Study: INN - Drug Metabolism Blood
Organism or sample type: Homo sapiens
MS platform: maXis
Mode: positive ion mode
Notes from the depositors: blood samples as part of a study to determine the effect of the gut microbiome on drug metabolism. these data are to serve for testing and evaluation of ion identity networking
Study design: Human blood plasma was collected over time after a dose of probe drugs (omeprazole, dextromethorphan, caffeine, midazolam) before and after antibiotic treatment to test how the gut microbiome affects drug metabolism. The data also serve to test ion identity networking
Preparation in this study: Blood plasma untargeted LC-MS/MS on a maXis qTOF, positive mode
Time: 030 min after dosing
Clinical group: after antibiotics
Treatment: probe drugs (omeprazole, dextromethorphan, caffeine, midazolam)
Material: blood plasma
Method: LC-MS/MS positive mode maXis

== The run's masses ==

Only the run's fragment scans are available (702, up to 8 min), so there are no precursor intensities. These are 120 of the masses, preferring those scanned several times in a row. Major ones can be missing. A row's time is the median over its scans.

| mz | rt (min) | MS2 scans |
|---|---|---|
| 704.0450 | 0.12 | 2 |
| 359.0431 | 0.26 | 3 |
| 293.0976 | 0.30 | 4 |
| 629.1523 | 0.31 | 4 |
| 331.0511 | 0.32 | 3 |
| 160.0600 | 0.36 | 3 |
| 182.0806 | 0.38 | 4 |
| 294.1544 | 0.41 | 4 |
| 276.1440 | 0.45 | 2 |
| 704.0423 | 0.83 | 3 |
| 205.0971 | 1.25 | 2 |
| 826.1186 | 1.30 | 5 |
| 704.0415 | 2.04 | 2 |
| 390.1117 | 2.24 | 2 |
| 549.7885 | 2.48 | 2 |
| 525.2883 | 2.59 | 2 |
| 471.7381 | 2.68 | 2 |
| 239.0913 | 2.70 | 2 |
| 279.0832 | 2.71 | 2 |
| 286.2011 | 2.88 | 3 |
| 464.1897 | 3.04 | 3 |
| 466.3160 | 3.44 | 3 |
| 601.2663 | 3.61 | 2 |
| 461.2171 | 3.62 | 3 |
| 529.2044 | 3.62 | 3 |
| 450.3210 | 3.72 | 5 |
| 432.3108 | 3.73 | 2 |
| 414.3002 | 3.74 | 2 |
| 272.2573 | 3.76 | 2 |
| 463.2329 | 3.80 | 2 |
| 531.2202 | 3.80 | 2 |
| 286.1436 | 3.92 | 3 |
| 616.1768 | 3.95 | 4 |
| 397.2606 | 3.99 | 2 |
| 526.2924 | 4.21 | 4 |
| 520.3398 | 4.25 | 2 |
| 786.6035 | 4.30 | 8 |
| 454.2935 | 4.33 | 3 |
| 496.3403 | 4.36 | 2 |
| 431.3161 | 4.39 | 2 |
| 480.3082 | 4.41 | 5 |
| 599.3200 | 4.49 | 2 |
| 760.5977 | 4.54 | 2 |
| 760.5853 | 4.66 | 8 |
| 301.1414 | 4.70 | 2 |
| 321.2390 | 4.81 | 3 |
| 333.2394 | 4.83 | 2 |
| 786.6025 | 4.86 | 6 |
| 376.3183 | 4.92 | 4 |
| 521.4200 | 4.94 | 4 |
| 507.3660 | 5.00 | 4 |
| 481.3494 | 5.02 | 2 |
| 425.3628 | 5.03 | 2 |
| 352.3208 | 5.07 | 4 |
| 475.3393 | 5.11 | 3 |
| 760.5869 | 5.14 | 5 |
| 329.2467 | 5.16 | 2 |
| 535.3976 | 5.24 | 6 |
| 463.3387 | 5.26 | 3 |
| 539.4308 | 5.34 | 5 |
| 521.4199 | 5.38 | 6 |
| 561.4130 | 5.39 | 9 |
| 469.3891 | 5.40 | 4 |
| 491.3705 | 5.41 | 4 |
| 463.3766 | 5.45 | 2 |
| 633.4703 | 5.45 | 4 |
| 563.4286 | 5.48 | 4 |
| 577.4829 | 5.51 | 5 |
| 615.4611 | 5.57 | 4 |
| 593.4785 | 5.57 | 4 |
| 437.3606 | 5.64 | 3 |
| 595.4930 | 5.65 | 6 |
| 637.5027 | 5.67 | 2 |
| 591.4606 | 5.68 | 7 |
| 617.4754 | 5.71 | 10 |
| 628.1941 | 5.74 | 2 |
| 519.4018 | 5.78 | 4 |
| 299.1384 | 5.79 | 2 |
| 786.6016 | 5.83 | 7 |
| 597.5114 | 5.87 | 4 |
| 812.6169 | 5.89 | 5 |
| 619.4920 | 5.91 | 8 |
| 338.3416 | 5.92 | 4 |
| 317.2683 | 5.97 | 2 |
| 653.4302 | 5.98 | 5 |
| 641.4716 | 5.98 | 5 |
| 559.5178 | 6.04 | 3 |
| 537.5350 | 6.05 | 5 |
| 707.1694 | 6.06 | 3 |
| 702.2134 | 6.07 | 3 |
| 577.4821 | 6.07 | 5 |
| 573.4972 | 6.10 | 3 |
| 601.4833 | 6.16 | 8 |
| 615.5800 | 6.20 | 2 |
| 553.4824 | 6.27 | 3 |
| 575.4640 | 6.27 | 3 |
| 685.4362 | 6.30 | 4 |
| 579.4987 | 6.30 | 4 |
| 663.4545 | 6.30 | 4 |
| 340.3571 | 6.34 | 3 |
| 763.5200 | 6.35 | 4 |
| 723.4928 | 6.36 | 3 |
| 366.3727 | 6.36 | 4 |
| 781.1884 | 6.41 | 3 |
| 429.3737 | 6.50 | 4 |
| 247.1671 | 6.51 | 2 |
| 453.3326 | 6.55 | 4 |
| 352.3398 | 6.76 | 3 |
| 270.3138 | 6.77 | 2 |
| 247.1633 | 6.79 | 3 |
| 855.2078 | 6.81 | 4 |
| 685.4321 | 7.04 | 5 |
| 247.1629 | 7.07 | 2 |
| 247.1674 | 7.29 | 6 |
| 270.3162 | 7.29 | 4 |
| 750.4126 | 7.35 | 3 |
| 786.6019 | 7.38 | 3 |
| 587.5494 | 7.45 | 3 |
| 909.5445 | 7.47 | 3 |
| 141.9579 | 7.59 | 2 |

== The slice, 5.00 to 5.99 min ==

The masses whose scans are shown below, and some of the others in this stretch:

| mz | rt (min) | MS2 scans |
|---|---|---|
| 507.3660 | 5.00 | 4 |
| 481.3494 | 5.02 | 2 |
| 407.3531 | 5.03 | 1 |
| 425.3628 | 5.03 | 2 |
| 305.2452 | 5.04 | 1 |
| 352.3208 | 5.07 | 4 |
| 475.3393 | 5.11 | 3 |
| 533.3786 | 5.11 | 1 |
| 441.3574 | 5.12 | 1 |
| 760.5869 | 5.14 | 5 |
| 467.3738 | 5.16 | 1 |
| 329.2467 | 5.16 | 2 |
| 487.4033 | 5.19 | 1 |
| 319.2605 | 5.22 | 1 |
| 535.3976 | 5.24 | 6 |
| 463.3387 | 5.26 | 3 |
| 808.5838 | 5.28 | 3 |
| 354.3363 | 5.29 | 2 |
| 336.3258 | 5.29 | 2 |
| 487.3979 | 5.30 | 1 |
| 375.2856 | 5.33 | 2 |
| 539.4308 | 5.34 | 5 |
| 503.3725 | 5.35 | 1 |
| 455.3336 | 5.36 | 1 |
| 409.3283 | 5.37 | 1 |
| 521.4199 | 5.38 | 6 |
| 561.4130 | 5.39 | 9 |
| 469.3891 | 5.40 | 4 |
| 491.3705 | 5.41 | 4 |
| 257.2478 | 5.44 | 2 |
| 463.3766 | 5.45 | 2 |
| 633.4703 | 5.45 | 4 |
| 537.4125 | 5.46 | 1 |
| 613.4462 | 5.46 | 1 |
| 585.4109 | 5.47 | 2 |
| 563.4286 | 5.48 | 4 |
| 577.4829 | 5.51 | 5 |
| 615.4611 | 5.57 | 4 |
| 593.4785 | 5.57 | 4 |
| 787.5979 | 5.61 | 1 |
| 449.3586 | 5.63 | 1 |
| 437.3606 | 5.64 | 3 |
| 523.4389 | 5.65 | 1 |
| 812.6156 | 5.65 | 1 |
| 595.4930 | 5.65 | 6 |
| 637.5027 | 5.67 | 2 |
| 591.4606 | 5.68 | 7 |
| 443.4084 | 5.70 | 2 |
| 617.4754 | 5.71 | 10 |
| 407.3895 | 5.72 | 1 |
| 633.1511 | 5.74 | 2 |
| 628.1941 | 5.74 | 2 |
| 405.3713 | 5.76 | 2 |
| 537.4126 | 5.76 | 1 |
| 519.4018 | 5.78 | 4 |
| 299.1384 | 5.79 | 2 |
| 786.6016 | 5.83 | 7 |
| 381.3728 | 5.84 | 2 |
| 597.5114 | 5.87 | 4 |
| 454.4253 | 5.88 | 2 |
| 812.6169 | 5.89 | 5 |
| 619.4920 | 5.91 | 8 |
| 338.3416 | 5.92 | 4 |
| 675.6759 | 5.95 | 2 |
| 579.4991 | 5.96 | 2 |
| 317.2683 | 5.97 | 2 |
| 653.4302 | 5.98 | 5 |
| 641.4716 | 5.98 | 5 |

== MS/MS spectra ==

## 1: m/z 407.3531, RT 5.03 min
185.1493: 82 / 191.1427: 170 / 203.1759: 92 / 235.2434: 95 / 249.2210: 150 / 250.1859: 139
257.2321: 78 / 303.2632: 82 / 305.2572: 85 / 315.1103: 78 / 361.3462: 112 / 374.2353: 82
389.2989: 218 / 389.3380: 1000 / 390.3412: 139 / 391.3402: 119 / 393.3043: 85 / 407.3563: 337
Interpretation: Tentative composition C26H47O3+. This ion alone may not settle the call. (p = 0.76).
Annotated peaks:
407.3563 C26H47O3+ (precursor)
389.3380 C26H45O2+ (H2O lost)
361.3462 C25H45O+ (CH2O2 lost)
249.2210 C17H29O+
235.2434 C17H31+
191.1427 C13H19O+

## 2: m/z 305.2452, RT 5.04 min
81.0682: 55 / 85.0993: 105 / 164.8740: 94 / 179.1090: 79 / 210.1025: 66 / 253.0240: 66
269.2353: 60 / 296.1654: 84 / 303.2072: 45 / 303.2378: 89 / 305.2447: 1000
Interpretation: Tentative composition C20H33O2+. A better scan would help confirm this.

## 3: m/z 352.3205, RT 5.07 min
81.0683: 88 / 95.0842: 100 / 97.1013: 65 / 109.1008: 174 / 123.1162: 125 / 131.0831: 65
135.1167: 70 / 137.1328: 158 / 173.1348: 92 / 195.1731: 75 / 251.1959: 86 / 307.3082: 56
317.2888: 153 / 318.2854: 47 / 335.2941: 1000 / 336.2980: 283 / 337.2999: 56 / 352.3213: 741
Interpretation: Tentative composition C22H42NO2+. (p = 0.81).
Annotated peaks:
352.3213 C22H42NO2+ (precursor)
335.2941 C22H39O2+ (NH3 lost)
195.1731 C13H23O+
137.1328 C10H17+
135.1167 C10H15+
123.1162 C9H15+
109.1008 C8H13+
97.1013 C7H13+
95.0842 C7H11+
81.0683 C6H9+

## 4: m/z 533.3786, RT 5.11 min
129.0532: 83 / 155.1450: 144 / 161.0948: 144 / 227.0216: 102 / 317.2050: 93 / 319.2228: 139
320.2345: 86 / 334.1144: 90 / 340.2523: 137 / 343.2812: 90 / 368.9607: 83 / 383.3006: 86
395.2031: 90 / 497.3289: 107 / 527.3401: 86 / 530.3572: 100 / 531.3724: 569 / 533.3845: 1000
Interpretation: No formula scored well. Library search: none.

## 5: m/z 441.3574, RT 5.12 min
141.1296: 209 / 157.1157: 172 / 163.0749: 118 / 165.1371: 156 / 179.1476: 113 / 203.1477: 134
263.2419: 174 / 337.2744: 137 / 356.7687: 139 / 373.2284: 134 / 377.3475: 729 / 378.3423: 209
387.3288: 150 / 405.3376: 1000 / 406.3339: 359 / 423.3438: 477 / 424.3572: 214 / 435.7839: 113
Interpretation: Tentative composition C26H49O5+. Much of the strong signal is not assigned to this ion.

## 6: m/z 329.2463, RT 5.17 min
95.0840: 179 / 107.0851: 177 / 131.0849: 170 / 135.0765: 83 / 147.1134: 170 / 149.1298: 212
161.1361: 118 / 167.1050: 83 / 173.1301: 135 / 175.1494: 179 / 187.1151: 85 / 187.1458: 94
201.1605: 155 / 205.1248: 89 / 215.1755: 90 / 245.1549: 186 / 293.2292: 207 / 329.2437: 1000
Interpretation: Tentative composition C22H33O2+.

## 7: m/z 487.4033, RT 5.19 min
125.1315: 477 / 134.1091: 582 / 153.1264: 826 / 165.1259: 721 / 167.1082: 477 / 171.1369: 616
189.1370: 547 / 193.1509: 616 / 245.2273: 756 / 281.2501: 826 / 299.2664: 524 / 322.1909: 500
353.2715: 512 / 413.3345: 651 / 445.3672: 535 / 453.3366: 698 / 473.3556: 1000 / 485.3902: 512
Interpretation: The ion is C28H55O6+. A better scan would help confirm this.

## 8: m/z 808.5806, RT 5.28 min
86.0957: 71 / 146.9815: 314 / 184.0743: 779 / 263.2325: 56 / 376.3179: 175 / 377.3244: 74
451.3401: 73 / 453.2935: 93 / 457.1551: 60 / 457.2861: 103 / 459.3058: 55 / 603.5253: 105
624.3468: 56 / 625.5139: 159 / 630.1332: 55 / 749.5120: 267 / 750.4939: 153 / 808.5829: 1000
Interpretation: C46H83NO8P+; most likely C46H82NO8P as [M+H]+. No structure assigned. (p = 0.75).
Annotated peaks:
808.5829 C46H83NO8P+ (precursor)
749.5120 C43H74O8P+ (C3H9N lost)
453.2935 C22H46O7P+
451.3401 C27H47O5+
86.0957 C5H12N+

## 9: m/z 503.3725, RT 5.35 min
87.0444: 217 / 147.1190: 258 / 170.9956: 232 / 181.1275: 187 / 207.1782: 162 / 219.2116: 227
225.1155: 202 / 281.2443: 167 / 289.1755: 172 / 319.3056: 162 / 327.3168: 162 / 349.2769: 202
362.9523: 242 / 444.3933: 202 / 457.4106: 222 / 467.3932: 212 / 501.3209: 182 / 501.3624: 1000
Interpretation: Mass differences fit HCl to 467.3932. By mass alone: 87.0444 C4H7O2+. No formula scored well. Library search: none.

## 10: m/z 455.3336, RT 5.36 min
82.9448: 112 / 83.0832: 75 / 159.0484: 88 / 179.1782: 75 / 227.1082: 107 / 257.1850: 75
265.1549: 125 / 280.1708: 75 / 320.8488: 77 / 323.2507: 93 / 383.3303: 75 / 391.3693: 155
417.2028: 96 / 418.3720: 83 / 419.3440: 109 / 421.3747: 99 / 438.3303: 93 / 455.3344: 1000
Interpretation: Tentative composition C24H48NaO6+. This ion alone may not settle the call.

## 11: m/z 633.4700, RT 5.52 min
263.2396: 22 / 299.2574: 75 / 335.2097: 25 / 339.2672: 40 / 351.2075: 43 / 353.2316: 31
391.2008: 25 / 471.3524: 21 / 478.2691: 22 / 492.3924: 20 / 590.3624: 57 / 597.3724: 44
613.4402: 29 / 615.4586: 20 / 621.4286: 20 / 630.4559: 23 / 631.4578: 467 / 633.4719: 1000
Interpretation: Tentative composition C36H66NaO7+. A better scan would help confirm this.

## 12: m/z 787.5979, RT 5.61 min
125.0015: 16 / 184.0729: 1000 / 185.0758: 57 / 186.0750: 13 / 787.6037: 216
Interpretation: Tentative composition C44H85NO8P+. The selected precursor is its M+1 isotope peak. (p = 0.88)

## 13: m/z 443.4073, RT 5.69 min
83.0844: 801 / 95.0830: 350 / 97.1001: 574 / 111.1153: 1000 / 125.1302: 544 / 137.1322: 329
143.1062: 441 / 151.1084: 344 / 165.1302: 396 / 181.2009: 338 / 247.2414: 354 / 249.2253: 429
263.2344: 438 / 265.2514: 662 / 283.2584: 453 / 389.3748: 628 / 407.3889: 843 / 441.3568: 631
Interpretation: Tentative composition C27H55O4+. A better scan would help confirm this. Much of the strong signal is not assigned to this ion.

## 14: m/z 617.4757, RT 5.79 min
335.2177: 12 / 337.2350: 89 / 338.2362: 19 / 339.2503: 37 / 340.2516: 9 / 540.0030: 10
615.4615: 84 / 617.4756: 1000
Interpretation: C36H66NaO6+; most likely C36H66O6 as [M+Na]+. No structure assigned. (p = 0.84).
Annotated peaks:
617.4756 C36H66NaO6+ (precursor)
335.2177 C18H32NaO4+

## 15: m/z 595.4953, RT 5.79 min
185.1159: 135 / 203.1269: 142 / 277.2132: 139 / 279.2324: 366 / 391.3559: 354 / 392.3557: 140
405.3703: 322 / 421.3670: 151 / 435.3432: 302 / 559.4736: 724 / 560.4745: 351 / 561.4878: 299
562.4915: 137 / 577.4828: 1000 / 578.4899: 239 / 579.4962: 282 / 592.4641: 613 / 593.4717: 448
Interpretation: Comes out with scan 14, and together they fit one molecule, C36H66O6, as [M+Na]+ there and [M+H]+ here. So this ion is probably C36H67O6+.
Annotated peaks:
577.4828 C36H65O5+ (H2O lost)
559.4736 C36H63O4+ (2 H2O lost)
435.3432 C27H47O4+
421.3670 C27H49O3+
405.3703 C27H49O2+
391.3559 C26H47O2+
279.2324 C18H31O2+
277.2132 C18H29O2+
203.1269 C10H19O4+
185.1159 C10H17O3+

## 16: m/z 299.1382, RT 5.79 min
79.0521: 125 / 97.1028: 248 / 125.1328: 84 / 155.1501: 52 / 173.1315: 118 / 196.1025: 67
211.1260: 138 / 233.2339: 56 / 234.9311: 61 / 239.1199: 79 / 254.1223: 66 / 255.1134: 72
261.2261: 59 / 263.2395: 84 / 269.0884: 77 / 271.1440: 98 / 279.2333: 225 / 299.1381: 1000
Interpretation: Tentative composition C17H19N2O3+. A better scan would help confirm this.

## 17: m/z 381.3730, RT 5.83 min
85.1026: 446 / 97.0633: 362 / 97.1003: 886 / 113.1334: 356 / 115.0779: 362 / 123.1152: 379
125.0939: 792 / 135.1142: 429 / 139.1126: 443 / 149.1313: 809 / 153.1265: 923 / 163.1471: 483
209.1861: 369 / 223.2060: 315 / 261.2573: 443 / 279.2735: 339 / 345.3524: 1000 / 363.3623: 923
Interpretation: A weak lead: FA 25:1, C25H48O2, [M+H]+. (p = 0.58).
Annotated peaks:
363.3623 C25H47O+ (H2O lost)
345.3524 C25H45+ (2 H2O lost)
223.2060 C15H27O+
163.1471 C12H19+
153.1265 C10H17O+
149.1313 C11H17+
139.1126 C9H15O+
123.1152 C9H15+
113.1334 C8H17+
97.1003 C7H13+
97.0633 C6H9O+
85.1026 C6H13+

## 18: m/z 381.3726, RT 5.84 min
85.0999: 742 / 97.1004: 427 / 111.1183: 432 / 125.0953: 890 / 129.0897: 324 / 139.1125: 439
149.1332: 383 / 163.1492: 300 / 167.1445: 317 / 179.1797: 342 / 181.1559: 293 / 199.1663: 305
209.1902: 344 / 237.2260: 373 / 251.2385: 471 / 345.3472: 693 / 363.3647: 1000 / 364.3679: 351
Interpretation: Tentative composition C25H49O2+. (p = 0.69).
Annotated peaks:
363.3647 C25H47O+ (H2O lost)
251.2385 C17H31O+
209.1902 C14H25O+
179.1797 C13H23+
167.1445 C11H19O+
163.1492 C12H19+
149.1332 C11H17+
139.1125 C9H15O+
129.0897 C7H13O2+
125.0953 C8H13O+
111.1183 C8H15+
97.1004 C7H13+
85.0999 C6H13+

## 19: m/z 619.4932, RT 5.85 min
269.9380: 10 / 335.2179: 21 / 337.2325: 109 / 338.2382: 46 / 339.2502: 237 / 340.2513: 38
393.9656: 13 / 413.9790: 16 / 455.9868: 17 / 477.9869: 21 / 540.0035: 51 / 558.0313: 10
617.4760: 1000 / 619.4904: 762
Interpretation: Tentative composition C36H68NaO6+. This ion alone may not settle the call.

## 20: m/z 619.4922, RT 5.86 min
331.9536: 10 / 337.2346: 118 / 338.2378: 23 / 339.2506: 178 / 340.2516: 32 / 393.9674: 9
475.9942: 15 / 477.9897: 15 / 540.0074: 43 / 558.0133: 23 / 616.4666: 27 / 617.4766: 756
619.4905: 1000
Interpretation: Tentative composition C36H68NaO6+. This ion alone may not settle the call.

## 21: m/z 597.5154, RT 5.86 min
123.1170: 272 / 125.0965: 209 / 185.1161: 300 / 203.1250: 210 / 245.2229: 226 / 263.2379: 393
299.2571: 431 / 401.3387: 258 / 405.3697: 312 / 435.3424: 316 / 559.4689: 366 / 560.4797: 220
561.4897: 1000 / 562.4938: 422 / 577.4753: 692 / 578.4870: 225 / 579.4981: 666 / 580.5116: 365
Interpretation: C36H69O6+; most likely C36H68O6 as [M+H]+. No structure assigned. A better scan would help confirm this. (p = 0.71).
Annotated peaks:
579.4981 C36H67O5+ (H2O lost)
561.4897 C36H65O4+ (2 H2O lost)
405.3697 C27H49O2+
299.2571 C18H35O3+
263.2379 C18H31O+
185.1161 C10H17O3+
125.0965 C8H13O+
123.1170 C9H15+

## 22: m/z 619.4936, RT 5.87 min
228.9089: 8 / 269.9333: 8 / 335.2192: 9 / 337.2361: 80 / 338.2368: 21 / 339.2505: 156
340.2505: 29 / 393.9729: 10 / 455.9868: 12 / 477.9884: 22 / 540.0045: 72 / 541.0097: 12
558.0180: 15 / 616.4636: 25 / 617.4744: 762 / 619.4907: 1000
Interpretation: Comes out with scan 21, and the two masses fit one molecule, C36H68O6, as [M+H]+ there and [M+Na]+ here. The ion is then C36H68NaO6+.

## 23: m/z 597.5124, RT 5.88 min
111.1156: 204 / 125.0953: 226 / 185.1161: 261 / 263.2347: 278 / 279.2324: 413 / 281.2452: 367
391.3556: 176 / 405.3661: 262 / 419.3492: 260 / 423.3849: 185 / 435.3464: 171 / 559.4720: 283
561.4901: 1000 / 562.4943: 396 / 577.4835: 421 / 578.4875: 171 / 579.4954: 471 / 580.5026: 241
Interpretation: C36H69O6+; most likely C36H68O6 as [M+H]+. No structure assigned. A better scan would help confirm this. (p = 0.71).
Annotated peaks:
579.4954 C36H67O5+ (H2O lost)
561.4901 C36H65O4+ (2 H2O lost)
423.3849 C27H51O3+
391.3556 C26H47O2+
281.2452 C18H33O2+
279.2324 C18H31O2+
263.2347 C18H31O+
185.1161 C10H17O3+
125.0953 C8H13O+
111.1156 C8H15+

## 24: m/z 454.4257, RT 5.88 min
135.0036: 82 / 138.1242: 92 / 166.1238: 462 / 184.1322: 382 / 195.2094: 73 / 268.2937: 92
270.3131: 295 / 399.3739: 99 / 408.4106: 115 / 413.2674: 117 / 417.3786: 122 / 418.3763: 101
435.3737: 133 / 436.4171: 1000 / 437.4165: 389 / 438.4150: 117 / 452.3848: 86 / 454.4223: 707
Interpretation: Tentative composition C28H56NO3+. (p = 0.83).
Annotated peaks:
454.4223 C28H56NO3+ (precursor)
436.4171 C28H54NO2+ (H2O lost)
270.3131 C18H40N+
195.2094 C14H27+
184.1322 C10H18NO2+
166.1238 C10H16NO+

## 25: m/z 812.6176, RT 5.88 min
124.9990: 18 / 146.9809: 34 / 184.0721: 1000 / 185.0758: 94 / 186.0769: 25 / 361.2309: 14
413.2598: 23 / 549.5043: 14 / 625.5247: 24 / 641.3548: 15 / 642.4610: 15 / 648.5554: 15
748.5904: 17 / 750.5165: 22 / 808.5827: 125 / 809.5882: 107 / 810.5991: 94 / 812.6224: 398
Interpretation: [M+H]+ of PC 38:3, C46H86NO8P. A better scan would help confirm this. (p = 0.93).
Annotated peaks:
812.6224 C46H87NO8P+ (precursor)
184.0721 C5H15NO4P+

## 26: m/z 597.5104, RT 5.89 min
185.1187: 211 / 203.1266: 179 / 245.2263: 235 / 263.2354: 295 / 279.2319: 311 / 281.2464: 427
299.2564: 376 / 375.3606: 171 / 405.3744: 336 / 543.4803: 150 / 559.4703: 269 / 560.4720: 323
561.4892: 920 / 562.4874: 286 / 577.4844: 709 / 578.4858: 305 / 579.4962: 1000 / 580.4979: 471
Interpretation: Tentative composition C36H69O6+. (p = 0.76).
Annotated peaks:
579.4962 C36H67O5+ (H2O lost)
561.4892 C36H65O4+ (2 H2O lost)
543.4803 C36H63O3+ (3 H2O lost)
405.3744 C27H49O2+
375.3606 C26H47O+
299.2564 C18H35O3+
281.2464 C18H33O2+
279.2319 C18H31O2+
263.2354 C18H31O+
245.2263 C18H29+
203.1266 C10H19O4+
185.1187 C10H17O3+

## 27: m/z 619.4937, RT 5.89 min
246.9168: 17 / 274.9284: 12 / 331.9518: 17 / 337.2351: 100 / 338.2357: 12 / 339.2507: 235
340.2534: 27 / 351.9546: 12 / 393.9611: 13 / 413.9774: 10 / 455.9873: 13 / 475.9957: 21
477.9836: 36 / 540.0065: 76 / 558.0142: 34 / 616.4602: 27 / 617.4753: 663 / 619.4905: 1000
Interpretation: Appears at about the same time as scan 21, and together they fit one molecule, C36H68O6, as [M+H]+ there and [M+Na]+ here. So this ion is probably C36H68NaO6+.

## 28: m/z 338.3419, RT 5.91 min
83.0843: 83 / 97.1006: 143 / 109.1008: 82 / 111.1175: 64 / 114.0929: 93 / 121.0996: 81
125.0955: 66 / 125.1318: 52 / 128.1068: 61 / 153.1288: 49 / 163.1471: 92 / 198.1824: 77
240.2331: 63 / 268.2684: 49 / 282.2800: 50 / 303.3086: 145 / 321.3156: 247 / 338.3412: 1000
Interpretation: A weak lead: FA 22:1 amide, C22H43NO, [M+H]+. (p = 0.53).
Annotated peaks:
338.3412 C22H44NO+ (precursor)
321.3156 C22H41O+ (NH3 lost)
282.2800 C18H36NO+ (C4H8 lost)
240.2331 C15H30NO+ (C7H14 lost)
163.1471 C12H19+
153.1288 C10H17O+
128.1068 C7H14NO+
125.1318 C9H17+
125.0955 C8H13O+
121.0996 C9H13+
114.0929 C6H12NO+
111.1175 C8H15+
109.1008 C8H13+
97.1006 C7H13+
83.0843 C6H11+

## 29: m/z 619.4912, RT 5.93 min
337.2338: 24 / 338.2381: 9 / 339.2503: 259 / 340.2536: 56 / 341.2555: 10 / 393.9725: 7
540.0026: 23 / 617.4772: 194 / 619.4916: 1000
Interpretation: Appears at about the same time as scan 21, and together they fit one molecule, C36H68O6, as [M+H]+ there and [M+Na]+ here. That would make the ion C36H68NaO6+.

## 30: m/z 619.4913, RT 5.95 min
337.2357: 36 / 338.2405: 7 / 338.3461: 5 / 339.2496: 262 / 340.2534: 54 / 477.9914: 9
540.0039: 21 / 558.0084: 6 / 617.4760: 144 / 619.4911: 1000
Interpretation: Elutes with scan 21, and the two masses fit one molecule, C36H68O6, as [M+H]+ there and [M+Na]+ here. So this ion is probably C36H68NaO6+.

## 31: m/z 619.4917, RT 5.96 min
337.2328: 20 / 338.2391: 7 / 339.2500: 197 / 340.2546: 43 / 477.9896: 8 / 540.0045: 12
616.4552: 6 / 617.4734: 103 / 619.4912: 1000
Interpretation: Comes out with scan 21, and together they fit one molecule, C36H68O6, as [M+H]+ there and [M+Na]+ here. So this ion is probably C36H68NaO6+.
Annotated peaks:
619.4912 C36H68NaO6+ (precursor)
337.2328 C18H34NaO4+

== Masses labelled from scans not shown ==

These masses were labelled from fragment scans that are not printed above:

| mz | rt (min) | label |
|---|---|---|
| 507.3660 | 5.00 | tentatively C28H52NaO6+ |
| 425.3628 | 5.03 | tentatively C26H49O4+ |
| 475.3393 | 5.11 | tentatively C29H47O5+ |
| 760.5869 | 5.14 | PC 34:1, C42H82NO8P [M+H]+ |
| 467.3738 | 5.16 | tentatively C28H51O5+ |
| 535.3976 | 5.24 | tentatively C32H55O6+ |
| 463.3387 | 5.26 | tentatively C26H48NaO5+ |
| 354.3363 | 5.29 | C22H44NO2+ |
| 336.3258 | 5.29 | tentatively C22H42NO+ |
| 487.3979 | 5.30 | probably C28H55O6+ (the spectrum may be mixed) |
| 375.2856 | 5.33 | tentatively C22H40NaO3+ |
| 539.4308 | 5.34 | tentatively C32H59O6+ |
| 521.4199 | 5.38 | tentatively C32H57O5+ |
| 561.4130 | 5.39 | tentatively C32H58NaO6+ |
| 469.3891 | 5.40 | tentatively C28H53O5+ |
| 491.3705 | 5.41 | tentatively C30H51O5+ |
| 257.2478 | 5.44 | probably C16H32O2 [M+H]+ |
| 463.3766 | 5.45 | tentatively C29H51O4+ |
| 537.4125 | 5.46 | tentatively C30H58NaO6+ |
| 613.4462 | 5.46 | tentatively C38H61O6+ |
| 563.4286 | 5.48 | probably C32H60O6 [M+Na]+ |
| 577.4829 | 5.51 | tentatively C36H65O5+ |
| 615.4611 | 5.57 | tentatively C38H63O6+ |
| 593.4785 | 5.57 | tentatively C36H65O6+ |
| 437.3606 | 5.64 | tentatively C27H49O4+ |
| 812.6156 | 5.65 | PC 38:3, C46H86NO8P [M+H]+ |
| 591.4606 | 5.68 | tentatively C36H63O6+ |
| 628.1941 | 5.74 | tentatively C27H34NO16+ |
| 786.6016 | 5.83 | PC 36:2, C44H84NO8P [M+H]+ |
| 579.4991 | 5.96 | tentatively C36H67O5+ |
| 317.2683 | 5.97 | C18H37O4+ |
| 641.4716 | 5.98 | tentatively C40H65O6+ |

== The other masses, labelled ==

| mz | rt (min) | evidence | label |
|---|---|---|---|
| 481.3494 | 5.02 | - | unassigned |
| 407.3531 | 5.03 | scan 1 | tentatively C26H47O3+ |
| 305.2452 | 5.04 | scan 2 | tentatively C20H33O2+ |
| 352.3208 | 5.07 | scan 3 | tentatively C22H42NO2+ |
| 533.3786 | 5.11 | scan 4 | unassigned |
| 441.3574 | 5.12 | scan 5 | tentatively C26H49O5+ (the spectrum may be mixed) |
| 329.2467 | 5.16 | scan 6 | tentatively C22H33O2+ |
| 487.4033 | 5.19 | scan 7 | probably C28H55O6+ |
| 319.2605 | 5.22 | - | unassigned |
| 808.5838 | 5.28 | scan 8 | probably C46H82NO8P [M+H]+ |
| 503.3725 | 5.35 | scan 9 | unassigned |
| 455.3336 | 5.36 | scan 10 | tentatively C24H48NaO6+ |
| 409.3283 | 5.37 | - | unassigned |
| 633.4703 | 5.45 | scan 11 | tentatively C36H66NaO7+ |
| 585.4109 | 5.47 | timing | probably [M+2Na-H]+ of the molecule that gives 563.4286 (C32H60O6) |
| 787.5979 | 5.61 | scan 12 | perhaps an isotope peak of C44H85NO8P+ |
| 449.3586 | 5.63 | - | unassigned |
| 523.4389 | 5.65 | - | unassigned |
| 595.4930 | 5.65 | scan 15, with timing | probably [M+H]+ of the molecule that gives 617.4754 (C36H66O6) |
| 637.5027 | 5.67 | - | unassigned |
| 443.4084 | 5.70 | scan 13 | tentatively C27H55O4+ (the spectrum may be mixed) |
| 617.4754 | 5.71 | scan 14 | probably C36H66O6 [M+Na]+ |
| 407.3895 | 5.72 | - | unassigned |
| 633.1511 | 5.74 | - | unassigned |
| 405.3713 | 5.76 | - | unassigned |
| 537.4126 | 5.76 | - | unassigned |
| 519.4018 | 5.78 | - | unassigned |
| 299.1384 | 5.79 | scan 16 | tentatively C17H19N2O3+ |
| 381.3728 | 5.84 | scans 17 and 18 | tentatively FA 25:1, C25H48O2 [M+H]+ |
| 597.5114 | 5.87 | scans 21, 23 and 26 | probably C36H68O6 [M+H]+ |
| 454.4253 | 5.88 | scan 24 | tentatively C28H56NO3+ |
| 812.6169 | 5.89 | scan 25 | likely PC 38:3, C46H86NO8P [M+H]+ |
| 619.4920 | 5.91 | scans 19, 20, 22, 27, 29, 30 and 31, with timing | probably [M+Na]+ of the molecule that gives 597.5114 (C36H68O6) |
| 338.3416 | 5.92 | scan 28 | tentatively FA 22:1 amide, C22H43NO [M+H]+, usually a lab contaminant |
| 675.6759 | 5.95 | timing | probably [2M+H]+ of the molecule that gives 338.3416 (tentatively FA 22:1 amide), usually a lab contaminant |
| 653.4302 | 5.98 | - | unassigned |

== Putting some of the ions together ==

- At 5.48 min, 2 masses probably come from one molecule, C32H60O6: 563.4286 [M+Na]+ and 585.4109 [M+2Na-H]+.
- At 5.71 min, 2 masses probably come from one molecule, C36H66O6: 617.4754 [M+Na]+ and 595.4930 [M+H]+.
- At 5.87 min, 2 masses probably come from one molecule, C36H68O6: 597.5114 [M+H]+ and 619.4920 [M+Na]+.
- At 5.92 min, 2 masses probably come from one molecule, tentatively FA 22:1 amide (C22H43NO), usually a lab contaminant: 338.3416 [M+H]+ and 675.6759 [2M+H]+.